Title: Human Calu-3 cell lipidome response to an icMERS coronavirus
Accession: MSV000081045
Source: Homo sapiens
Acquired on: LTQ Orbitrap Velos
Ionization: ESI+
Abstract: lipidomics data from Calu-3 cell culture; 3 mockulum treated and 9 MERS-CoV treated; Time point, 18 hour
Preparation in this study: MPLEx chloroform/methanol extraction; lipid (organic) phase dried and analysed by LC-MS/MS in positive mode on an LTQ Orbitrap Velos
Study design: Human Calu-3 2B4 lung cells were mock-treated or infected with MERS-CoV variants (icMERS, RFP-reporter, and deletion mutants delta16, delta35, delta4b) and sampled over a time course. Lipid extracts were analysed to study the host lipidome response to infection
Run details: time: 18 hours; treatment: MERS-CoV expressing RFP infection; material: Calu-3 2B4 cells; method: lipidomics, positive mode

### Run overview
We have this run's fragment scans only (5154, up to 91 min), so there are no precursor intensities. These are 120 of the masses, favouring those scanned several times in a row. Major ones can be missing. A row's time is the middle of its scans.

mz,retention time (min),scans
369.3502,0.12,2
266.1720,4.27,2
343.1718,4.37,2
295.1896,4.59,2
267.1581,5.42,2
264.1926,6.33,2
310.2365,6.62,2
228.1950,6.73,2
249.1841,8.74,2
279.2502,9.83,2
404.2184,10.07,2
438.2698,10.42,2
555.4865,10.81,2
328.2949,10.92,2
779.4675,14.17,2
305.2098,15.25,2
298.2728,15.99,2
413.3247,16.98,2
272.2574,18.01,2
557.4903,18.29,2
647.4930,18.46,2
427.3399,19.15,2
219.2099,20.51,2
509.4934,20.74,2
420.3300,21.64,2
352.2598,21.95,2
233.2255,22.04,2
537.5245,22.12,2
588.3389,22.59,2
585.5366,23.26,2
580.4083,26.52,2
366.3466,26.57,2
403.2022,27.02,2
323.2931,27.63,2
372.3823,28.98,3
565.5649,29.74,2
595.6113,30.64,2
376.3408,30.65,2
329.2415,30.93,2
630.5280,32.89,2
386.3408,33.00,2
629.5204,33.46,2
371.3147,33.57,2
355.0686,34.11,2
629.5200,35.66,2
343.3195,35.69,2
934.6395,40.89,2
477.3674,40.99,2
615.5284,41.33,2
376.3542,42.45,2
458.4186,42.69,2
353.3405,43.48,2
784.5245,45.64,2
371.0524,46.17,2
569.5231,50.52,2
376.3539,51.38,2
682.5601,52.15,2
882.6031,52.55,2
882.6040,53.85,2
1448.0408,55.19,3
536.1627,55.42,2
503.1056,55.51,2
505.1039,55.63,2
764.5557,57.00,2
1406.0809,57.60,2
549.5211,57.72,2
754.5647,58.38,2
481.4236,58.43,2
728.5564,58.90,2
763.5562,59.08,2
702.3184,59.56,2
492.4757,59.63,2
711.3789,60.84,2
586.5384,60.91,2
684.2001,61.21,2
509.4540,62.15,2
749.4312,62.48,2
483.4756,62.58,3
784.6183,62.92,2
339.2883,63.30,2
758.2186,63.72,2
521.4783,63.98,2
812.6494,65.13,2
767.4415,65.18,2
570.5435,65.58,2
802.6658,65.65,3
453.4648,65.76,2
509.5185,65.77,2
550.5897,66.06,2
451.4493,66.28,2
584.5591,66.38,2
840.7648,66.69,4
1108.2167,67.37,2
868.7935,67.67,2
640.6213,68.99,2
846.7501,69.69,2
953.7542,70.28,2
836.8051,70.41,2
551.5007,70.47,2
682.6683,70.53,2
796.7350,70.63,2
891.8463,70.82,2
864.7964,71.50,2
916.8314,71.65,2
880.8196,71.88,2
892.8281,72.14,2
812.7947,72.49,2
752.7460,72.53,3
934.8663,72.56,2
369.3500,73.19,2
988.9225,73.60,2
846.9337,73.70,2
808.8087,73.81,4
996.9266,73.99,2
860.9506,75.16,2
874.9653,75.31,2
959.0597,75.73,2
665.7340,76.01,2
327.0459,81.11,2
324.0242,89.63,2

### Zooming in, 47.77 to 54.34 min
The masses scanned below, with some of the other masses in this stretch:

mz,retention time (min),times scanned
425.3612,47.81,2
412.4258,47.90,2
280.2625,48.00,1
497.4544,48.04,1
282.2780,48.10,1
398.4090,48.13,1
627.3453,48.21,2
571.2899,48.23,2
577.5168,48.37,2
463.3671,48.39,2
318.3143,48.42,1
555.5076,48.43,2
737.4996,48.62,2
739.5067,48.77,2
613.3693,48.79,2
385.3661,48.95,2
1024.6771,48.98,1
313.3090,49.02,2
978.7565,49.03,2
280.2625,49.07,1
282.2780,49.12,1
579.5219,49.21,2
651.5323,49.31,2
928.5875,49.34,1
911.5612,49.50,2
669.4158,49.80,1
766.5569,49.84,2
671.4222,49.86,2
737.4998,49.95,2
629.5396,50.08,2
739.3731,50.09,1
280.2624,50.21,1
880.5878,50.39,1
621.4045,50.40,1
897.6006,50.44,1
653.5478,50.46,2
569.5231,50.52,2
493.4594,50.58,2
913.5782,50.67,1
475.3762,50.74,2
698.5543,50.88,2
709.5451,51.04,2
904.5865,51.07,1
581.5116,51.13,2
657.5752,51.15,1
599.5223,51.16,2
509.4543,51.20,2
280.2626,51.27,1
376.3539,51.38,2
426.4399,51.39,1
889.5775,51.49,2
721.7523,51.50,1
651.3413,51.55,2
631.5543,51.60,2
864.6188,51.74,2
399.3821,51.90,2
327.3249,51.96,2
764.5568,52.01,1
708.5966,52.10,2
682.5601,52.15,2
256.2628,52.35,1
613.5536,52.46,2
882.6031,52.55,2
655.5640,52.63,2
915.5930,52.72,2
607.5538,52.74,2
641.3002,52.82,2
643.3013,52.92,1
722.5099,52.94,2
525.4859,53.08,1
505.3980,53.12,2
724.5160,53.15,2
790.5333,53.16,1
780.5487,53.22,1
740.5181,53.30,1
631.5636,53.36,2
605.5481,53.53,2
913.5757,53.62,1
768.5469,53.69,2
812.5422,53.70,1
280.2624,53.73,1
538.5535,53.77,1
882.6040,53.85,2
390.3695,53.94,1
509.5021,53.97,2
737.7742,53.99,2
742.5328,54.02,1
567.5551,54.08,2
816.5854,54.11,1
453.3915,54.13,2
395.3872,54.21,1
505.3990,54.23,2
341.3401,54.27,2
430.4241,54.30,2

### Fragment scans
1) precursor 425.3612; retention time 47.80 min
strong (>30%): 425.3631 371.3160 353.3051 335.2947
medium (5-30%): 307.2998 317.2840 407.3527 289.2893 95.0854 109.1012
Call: Composition C26H49O4+; not identified further.
Peak formulas, by exact mass: m/z 95.0854 C7H11+; m/z 109.1012 C8H13+; m/z 289.2893 C21H37+ (loss of C5H12O4); m/z 307.2998 C21H39O+ (loss of C5H10O3); m/z 335.2947 C22H39O2+ (loss of C4H10O2); m/z 353.3051 C22H41O3+ (loss of C4H8O); m/z 371.3160 C22H43O4+ (loss of C4H6); m/z 407.3527 C26H47O3+ (loss of H2O); m/z 425.3631 C26H49O4+ precursor

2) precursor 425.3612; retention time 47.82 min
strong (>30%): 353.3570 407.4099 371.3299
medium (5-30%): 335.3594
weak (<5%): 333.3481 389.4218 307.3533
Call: Composition C26H49O4+; not identified further. This scan alone may not settle the call. Some main peaks are unassigned, so the spectrum may be mixed.

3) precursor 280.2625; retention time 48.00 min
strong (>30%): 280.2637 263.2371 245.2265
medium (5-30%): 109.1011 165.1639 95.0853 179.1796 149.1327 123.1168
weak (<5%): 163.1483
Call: Composition C18H34NO+; not identified further.
Peak formulas, by exact mass: m/z 95.0853 C7H11+ (loss of C11H23NO); m/z 109.1011 C8H13+ (loss of C10H21NO); m/z 123.1168 C9H15+ (loss of C9H19NO); m/z 149.1327 C11H17+ (loss of C7H17NO); m/z 163.1483 C12H19+ (loss of C6H15NO); m/z 165.1639 C12H21+ (loss of C6H13NO); m/z 179.1796 C13H23+ (loss of C5H11NO); m/z 245.2265 C18H29+ (loss of H2O + NH3); m/z 263.2371 C18H31O+ (loss of NH3); m/z 280.2637 C18H34NO+ precursor

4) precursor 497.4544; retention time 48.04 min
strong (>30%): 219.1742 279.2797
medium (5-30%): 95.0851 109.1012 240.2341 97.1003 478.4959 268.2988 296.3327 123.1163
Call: Tentative composition C31H61O4+.
Peak formulas, by exact mass: m/z 95.0851 C7H11+; m/z 97.1003 C7H13+; m/z 109.1012 C8H13+; m/z 123.1163 C9H15+; m/z 219.1742 C15H23O+

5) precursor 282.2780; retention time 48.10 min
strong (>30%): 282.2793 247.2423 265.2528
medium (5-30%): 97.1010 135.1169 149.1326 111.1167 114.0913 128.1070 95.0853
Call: FA 18:1 amide, C18H35NO, [M+H]+ (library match). The chain is known only by its carbons and double bonds. Class: fatty acid amide.
Peak formulas, by exact mass: m/z 95.0853 C7H11+ (loss of C11H25NO); m/z 97.1010 C7H13+ (loss of C11H23NO); m/z 111.1167 C8H15+ (loss of C10H21NO); m/z 114.0913 C6H12NO+ (loss of C12H24); m/z 128.1070 C7H14NO+ (loss of C11H22); m/z 135.1169 C10H15+; m/z 149.1326 C11H17+; m/z 247.2423 C18H31+ (loss of H2O + NH3); m/z 265.2528 C18H33O+ (loss of NH3); m/z 282.2793 C18H36NO+ precursor

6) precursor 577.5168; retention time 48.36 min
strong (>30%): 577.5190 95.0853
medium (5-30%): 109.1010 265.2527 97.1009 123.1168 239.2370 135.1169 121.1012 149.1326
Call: Composition C37H69O4+; not identified further. Class: Glycerolipids.
Peak formulas, by exact mass: m/z 95.0853 C7H11+; m/z 97.1009 C7H13+; m/z 109.1010 C8H13+; m/z 121.1012 C9H13+; m/z 123.1168 C9H15+; m/z 135.1169 C10H15+; m/z 149.1326 C11H17+; m/z 239.2370 C16H31O+; m/z 265.2527 C18H33O+; m/z 577.5190 C37H69O4+ precursor

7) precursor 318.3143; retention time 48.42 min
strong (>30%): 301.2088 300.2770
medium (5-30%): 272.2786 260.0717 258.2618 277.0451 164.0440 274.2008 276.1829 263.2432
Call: Tentative composition C22H40N+. Some main peaks are unassigned, so the spectrum may be mixed.

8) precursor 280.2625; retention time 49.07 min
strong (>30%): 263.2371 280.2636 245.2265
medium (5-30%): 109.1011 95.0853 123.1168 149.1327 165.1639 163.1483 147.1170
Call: Composition C18H34NO+; not identified further.
Peak formulas, by exact mass: m/z 95.0853 C7H11+ (loss of C11H23NO); m/z 109.1011 C8H13+ (loss of C10H21NO); m/z 123.1168 C9H15+ (loss of C9H19NO); m/z 147.1170 C11H15+; m/z 149.1327 C11H17+ (loss of C7H17NO); m/z 163.1483 C12H19+ (loss of C6H15NO); m/z 165.1639 C12H21+ (loss of C6H13NO); m/z 245.2265 C18H29+ (loss of H2O + NH3); m/z 263.2371 C18H31O+ (loss of NH3); m/z 280.2636 C18H34NO+ precursor

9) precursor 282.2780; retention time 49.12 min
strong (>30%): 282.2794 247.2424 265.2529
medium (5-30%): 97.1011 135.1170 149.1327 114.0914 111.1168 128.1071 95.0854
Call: C18H35NO, seen as [M+H]+: FA 18:1 amide. Double-bond position and branching are not determined.
Peak formulas, by exact mass: m/z 95.0854 C7H11+ (loss of C11H25NO); m/z 97.1011 C7H13+ (loss of C11H23NO); m/z 111.1168 C8H15+ (loss of C10H21NO); m/z 114.0914 C6H12NO+ (loss of C12H24); m/z 128.1071 C7H14NO+ (loss of C11H22); m/z 135.1170 C10H15+; m/z 149.1327 C11H17+; m/z 247.2424 C18H31+ (loss of H2O + NH3); m/z 265.2529 C18H33O+ (loss of NH3); m/z 282.2794 C18H36NO+ precursor

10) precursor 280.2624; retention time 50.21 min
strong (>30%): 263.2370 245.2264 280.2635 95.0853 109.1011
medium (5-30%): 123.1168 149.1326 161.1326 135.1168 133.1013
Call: C18H34NO+; most likely C18H33NO as [M+H]+. No structure assigned. Class: Fatty Acyls.
Peak formulas, by exact mass: m/z 95.0853 C7H11+ (loss of C11H23NO); m/z 109.1011 C8H13+ (loss of C10H21NO); m/z 123.1168 C9H15+ (loss of C9H19NO); m/z 133.1013 C10H13+; m/z 135.1168 C10H15+ (loss of C8H19NO); m/z 149.1326 C11H17+ (loss of C7H17NO); m/z 245.2264 C18H29+ (loss of H2O + NH3); m/z 263.2370 C18H31O+ (loss of NH3); m/z 280.2635 C18H34NO+ precursor

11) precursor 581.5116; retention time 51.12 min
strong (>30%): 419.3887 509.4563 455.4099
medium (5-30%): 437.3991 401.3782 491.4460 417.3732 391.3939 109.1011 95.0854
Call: Tentative composition C36H69O5+.
Peak formulas, by exact mass: m/z 95.0854 C7H11+; m/z 109.1011 C8H13+; m/z 391.3939 C27H51O+ (loss of C9H18O4); m/z 419.3887 C28H51O2+ (loss of C8H18O3); m/z 437.3991 C28H53O3+ (loss of C8H16O2); m/z 455.4099 C28H55O4+ (loss of C8H14O); m/z 491.4460 C32H59O3+ (loss of C4H10O2); m/z 509.4563 C32H61O4+ (loss of C4H8O)

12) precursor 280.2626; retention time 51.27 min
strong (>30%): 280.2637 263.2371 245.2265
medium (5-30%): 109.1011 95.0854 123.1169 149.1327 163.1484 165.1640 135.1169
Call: Tentatively the lipid FA 18:2 amide (C18H33NO, [M+H]+).
Peak formulas, by exact mass: m/z 95.0854 C7H11+ (loss of C11H23NO); m/z 109.1011 C8H13+ (loss of C10H21NO); m/z 123.1169 C9H15+ (loss of C9H19NO); m/z 135.1169 C10H15+ (loss of C8H19NO); m/z 149.1327 C11H17+ (loss of C7H17NO); m/z 163.1484 C12H19+ (loss of C6H15NO); m/z 165.1640 C12H21+ (loss of C6H13NO); m/z 245.2265 C18H29+ (loss of H2O + NH3); m/z 263.2371 C18H31O+ (loss of NH3); m/z 280.2637 C18H34NO+ precursor

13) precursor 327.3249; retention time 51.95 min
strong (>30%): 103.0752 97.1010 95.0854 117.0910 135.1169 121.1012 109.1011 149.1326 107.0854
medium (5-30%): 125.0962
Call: Composition C21H43O2+; not identified further.
Peak formulas, by exact mass: m/z 95.0854 C7H11+; m/z 97.1010 C7H13+; m/z 103.0752 C5H11O2+; m/z 107.0854 C8H11+; m/z 109.1011 C8H13+; m/z 117.0910 C6H13O2+; m/z 121.1012 C9H13+; m/z 125.0962 C8H13O+; m/z 135.1169 C10H15+; m/z 149.1326 C11H17+

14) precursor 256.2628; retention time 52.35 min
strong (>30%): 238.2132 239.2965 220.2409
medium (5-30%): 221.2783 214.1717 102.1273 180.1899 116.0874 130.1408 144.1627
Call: Tentative composition C16H34NO+. Some main peaks are unassigned, so the spectrum may be mixed.

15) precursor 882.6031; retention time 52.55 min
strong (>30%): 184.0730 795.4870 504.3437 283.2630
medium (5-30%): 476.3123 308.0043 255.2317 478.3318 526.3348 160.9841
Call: Tentative composition C45H89NO13P+. This ion alone may not settle the call.
Peak formulas, by exact mass: m/z 160.9841 CH6O7P+; m/z 184.0730 C5H15NO4P+; m/z 255.2317 C16H31O2+; m/z 283.2630 C18H35O2+; m/z 476.3123 C24H47NO6P+; m/z 478.3318 C31H44NO3+; m/z 504.3437 C26H51NO6P+

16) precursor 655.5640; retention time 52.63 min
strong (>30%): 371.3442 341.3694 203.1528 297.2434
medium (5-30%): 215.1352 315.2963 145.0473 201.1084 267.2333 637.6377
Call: Composition C43H75O4+; not identified further. This scan alone may not settle the call. Some main peaks are unassigned, so the spectrum may be mixed.

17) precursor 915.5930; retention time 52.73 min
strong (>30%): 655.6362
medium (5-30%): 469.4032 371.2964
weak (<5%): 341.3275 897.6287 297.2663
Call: C49H88O13P+; most likely C49H87O13P as [M+H]+. No structure assigned. Class: Glycerophospholipids. This scan alone may not settle the call.
Peak formulas, by exact mass: m/z 469.4032 C32H53O2+; m/z 655.6362 C45H83O2+

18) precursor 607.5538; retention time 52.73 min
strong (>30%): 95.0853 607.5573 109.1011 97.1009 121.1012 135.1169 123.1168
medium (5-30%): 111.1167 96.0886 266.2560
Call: Ranked ion formulas (unconfirmed): C41H71N2O+, score 0.16. Small ions: 135.1169 C10H15+, 123.1168 C9H15+, 121.1012 C9H13+, 111.1167 C8H15+, 109.1011 C8H13+, 97.1009 C7H13+, 95.0853 C7H11+.

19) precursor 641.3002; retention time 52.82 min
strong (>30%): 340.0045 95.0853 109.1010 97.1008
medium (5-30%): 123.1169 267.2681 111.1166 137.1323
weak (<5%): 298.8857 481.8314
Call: Small ions: 137.1323 C10H17+, 123.1169 C9H15+, 111.1166 C8H15+, 109.1010 C8H13+, 97.1008 C7H13+, 95.0853 C7H11+.

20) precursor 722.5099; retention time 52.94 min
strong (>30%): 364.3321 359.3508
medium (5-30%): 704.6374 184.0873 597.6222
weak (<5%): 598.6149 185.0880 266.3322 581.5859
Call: Composition C41H73NO7P+; not identified further. Class: Glycerophospholipids. This scan alone may not settle the call.
Peak formulas, by exact mass: m/z 184.0873 C13H12O+•; m/z 359.3508 C22H47O3+

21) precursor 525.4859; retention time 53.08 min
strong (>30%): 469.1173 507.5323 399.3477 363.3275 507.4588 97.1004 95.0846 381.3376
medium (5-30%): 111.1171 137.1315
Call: Tentative composition C33H65O4+.

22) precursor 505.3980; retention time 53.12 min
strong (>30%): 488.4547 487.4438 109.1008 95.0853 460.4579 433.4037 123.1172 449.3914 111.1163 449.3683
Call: Small ions: 123.1172 C9H15+, 111.1163 C8H15+, 109.1008 C8H13+, 95.0853 C7H11+.

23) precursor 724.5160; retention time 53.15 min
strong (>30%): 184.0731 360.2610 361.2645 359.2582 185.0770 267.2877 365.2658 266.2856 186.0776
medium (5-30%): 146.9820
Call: Tentative composition C41H73NO7P+. Class: Glycerophospholipids. The selected precursor is its M+2 isotope peak.

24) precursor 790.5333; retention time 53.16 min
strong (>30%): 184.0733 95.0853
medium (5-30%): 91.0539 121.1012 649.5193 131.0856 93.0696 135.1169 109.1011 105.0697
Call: Composition C45H77NO8P+; not identified further. Class: Glycerophospholipids.
Peak formulas, by exact mass: m/z 91.0539 C7H7+; m/z 93.0696 C7H9+; m/z 95.0853 C7H11+; m/z 105.0697 C8H9+; m/z 109.1011 C8H13+; m/z 121.1012 C9H13+; m/z 131.0856 C10H11+; m/z 135.1169 C10H15+; m/z 184.0733 C5H15NO4P+; m/z 649.5193 C43H69O4+ (loss of C2H8NO4P)

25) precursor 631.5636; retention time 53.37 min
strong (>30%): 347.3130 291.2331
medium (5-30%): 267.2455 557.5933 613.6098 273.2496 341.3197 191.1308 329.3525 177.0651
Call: Tentative composition C41H75O4+. This scan alone may not settle the call.

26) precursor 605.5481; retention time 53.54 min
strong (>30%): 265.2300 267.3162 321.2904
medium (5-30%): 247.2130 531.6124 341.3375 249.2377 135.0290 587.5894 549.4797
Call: Tentative composition C39H73O4+. This scan alone may not settle the call. Some main peaks are unassigned, so the spectrum may be mixed.

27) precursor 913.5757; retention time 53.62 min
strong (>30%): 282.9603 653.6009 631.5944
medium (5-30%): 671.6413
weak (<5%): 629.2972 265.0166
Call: Tentatively the lipid PI 38:2 (C47H87O13P, [M+Na]+). This ion alone may not settle the call.

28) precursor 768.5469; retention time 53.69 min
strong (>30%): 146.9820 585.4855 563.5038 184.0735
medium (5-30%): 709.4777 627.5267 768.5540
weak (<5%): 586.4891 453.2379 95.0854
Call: Tentative composition C41H80NNaO8P+. Class: Glycerophospholipids.
Peak formulas, by exact mass: m/z 146.9820 C2H5NaO4P+; m/z 709.4777 C38H71NaO8P+ (loss of C3H9N); m/z 768.5540 C41H80NNaO8P+ precursor

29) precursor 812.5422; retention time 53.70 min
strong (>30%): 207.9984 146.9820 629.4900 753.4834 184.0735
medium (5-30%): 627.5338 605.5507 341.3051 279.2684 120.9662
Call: Lipid PS 38:4 (C44H78NO10P, [M+H]+); chains and positions are not fixed.
Peak formulas, by exact mass: m/z 184.0735 C5H15NO4P+; m/z 279.2684 C19H35O+; m/z 341.3051 C21H41O3+; m/z 605.5507 C39H73O4+; m/z 627.5338 C41H71O4+ (loss of C3H8NO6P); m/z 629.4900 C36H70O6P+ (loss of C8H9NO4)

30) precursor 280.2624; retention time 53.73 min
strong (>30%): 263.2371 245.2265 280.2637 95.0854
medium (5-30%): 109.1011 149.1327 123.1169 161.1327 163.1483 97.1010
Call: C18H34NO+; most likely C18H33NO as [M+H]+. No structure assigned. Class: Fatty Acyls.
Peak formulas, by exact mass: m/z 95.0854 C7H11+ (loss of C11H23NO); m/z 97.1010 C7H13+ (loss of C11H21NO); m/z 109.1011 C8H13+ (loss of C10H21NO); m/z 123.1169 C9H15+ (loss of C9H19NO); m/z 149.1327 C11H17+ (loss of C7H17NO); m/z 163.1483 C12H19+ (loss of C6H15NO); m/z 245.2265 C18H29+ (loss of H2O + NH3); m/z 263.2371 C18H31O+ (loss of NH3); m/z 280.2637 C18H34NO+ precursor

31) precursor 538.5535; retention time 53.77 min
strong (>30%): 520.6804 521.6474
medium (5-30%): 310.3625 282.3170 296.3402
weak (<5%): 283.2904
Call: Tentative composition C35H72NO2+.

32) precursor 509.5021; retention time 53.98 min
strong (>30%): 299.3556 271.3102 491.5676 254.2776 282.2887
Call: Composition C32H65N2O2+; not identified further. This scan alone may not settle the call.

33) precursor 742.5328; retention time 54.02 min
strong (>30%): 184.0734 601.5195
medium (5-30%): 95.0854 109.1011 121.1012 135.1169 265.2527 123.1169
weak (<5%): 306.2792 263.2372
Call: Composition C41H77NO8P+; not identified further.
Peak formulas, by exact mass: m/z 95.0854 C7H11+; m/z 109.1011 C8H13+; m/z 121.1012 C9H13+; m/z 123.1169 C9H15+; m/z 135.1169 C10H15+; m/z 184.0734 C5H15NO4P+; m/z 263.2372 C18H31O+; m/z 265.2527 C18H33O+; m/z 306.2792 C20H36NO+; m/z 601.5195 C39H69O4+ (loss of C2H8NO4P)

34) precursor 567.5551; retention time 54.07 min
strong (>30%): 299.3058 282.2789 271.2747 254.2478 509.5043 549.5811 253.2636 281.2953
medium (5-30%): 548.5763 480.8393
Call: Reads as inorganic or metal-containing ion. This scan alone may not settle the call.

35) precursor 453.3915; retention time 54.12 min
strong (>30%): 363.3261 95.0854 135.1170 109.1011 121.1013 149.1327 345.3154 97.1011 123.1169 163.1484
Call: Composition C28H53O4+; not identified further.
Peak formulas, by exact mass: m/z 95.0854 C7H11+; m/z 97.1011 C7H13+; m/z 109.1011 C8H13+; m/z 121.1013 C9H13+; m/z 123.1169 C9H15+; m/z 135.1170 C10H15+; m/z 149.1327 C11H17+; m/z 163.1484 C12H19+; m/z 363.3261 C24H43O2+ (loss of C4H10O2)

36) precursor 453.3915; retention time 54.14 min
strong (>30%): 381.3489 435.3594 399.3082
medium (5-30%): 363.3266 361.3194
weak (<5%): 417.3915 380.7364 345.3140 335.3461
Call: Tentative composition C28H53O4+. This scan alone may not settle the call. Some main peaks are unassigned, so the spectrum may be mixed.

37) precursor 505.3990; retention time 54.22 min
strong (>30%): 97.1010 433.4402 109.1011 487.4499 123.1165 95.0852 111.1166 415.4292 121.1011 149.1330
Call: Small ions: 149.1330 C11H17+, 123.1165 C9H15+, 121.1011 C9H13+, 111.1166 C8H15+, 109.1011 C8H13+, 97.1010 C7H13+, 95.0852 C7H11+.

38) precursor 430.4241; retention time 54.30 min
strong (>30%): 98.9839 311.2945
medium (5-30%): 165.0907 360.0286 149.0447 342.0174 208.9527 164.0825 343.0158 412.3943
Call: Tentative composition C26H56NO3+. This ion alone may not settle the call. Some main peaks are unassigned, so the spectrum may be mixed.

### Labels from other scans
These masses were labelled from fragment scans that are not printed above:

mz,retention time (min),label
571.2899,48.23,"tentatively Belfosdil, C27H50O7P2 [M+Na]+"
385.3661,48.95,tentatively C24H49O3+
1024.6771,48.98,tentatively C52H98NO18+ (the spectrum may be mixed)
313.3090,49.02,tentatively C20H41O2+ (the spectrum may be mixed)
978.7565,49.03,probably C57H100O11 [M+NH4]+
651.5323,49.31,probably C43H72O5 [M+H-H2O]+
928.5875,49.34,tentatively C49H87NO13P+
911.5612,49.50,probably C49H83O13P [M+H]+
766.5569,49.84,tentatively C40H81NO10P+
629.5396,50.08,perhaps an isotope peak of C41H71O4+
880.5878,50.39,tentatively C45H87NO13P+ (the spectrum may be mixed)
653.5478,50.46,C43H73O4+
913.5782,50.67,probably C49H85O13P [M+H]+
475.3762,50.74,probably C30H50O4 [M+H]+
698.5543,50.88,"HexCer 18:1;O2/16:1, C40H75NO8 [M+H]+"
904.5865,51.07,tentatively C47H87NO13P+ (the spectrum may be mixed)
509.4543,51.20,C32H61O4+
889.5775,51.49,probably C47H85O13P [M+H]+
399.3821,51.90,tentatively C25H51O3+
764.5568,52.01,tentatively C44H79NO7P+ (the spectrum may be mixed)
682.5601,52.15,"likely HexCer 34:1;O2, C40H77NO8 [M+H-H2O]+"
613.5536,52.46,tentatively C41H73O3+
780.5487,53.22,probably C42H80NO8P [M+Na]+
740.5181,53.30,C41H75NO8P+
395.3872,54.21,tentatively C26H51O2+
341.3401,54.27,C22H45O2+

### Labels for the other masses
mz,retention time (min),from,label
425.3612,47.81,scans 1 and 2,C26H49O4+
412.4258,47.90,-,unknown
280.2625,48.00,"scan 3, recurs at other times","C18H34NO+ (perhaps background, or a peak's tail)"
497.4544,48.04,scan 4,tentatively C31H61O4+
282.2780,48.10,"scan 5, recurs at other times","putatively FA 18:1 amide, C18H35NO [M+H]+, usually a lab contaminant (perhaps background, or a peak's tail)"
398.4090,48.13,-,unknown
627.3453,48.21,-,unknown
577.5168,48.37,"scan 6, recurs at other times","C37H69O4+ (perhaps background, or a peak's tail)"
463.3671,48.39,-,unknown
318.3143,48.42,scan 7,tentatively C22H40N+ (the spectrum may be mixed)
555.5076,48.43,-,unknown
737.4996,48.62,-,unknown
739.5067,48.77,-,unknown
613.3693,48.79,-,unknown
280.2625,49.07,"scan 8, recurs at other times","C18H34NO+ (perhaps background, or a peak's tail)"
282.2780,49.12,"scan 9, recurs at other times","putatively FA 18:1 amide, C18H35NO [M+H]+, usually a lab contaminant (perhaps background, or a peak's tail)"
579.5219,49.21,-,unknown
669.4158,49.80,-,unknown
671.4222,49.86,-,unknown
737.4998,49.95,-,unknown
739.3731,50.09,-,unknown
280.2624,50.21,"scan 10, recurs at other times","probably C18H33NO [M+H]+ (perhaps background, or a peak's tail)"
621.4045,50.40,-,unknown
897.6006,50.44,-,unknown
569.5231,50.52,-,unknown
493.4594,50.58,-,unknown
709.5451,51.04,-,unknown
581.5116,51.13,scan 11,tentatively C36H69O5+
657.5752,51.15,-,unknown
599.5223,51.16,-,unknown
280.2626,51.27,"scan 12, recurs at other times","tentatively FA 18:2 amide, C18H33NO [M+H]+ (perhaps background, or a peak's tail)"
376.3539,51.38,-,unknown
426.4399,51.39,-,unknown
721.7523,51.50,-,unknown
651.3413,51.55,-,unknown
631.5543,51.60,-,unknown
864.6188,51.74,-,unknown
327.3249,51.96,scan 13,C21H43O2+
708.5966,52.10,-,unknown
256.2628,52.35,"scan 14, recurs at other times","tentatively C16H34NO+ (the spectrum may be mixed) (perhaps background, or a peak's tail)"
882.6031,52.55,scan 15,tentatively C45H89NO13P+
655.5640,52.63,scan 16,probably C43H75O4+ (the spectrum may be mixed)
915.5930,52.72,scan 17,probably C49H87O13P [M+H]+
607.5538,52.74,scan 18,unknown
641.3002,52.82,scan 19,unknown
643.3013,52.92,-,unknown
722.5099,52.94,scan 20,probably C41H73NO7P+
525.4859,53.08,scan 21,tentatively C33H65O4+
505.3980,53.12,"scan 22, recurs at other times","unknown (perhaps background, or a peak's tail)"
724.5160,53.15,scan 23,perhaps an isotope peak of C41H73NO7P+
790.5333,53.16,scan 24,C45H77NO8P+
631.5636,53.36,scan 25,tentatively C41H75O4+
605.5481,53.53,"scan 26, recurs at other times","tentatively C39H73O4+ (the spectrum may be mixed) (perhaps background, or a peak's tail)"
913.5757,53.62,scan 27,"tentatively PI 38:2, C47H87O13P [M+Na]+"
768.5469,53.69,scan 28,tentatively C41H80NNaO8P+
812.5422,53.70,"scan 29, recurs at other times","PS 38:4, C44H78NO10P [M+H]+ (perhaps background, or a peak's tail)"
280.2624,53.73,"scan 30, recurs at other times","probably C18H33NO [M+H]+ (perhaps background, or a peak's tail)"
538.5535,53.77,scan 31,tentatively C35H72NO2+
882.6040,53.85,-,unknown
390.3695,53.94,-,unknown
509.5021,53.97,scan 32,probably C32H65N2O2+
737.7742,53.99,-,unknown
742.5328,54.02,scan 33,C41H77NO8P+
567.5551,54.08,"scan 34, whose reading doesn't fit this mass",unknown
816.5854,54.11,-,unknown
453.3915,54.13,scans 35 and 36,C28H53O4+
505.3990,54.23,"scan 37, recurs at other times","unknown (perhaps background, or a peak's tail)"
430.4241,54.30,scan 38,tentatively C26H56NO3+ (the spectrum may be mixed)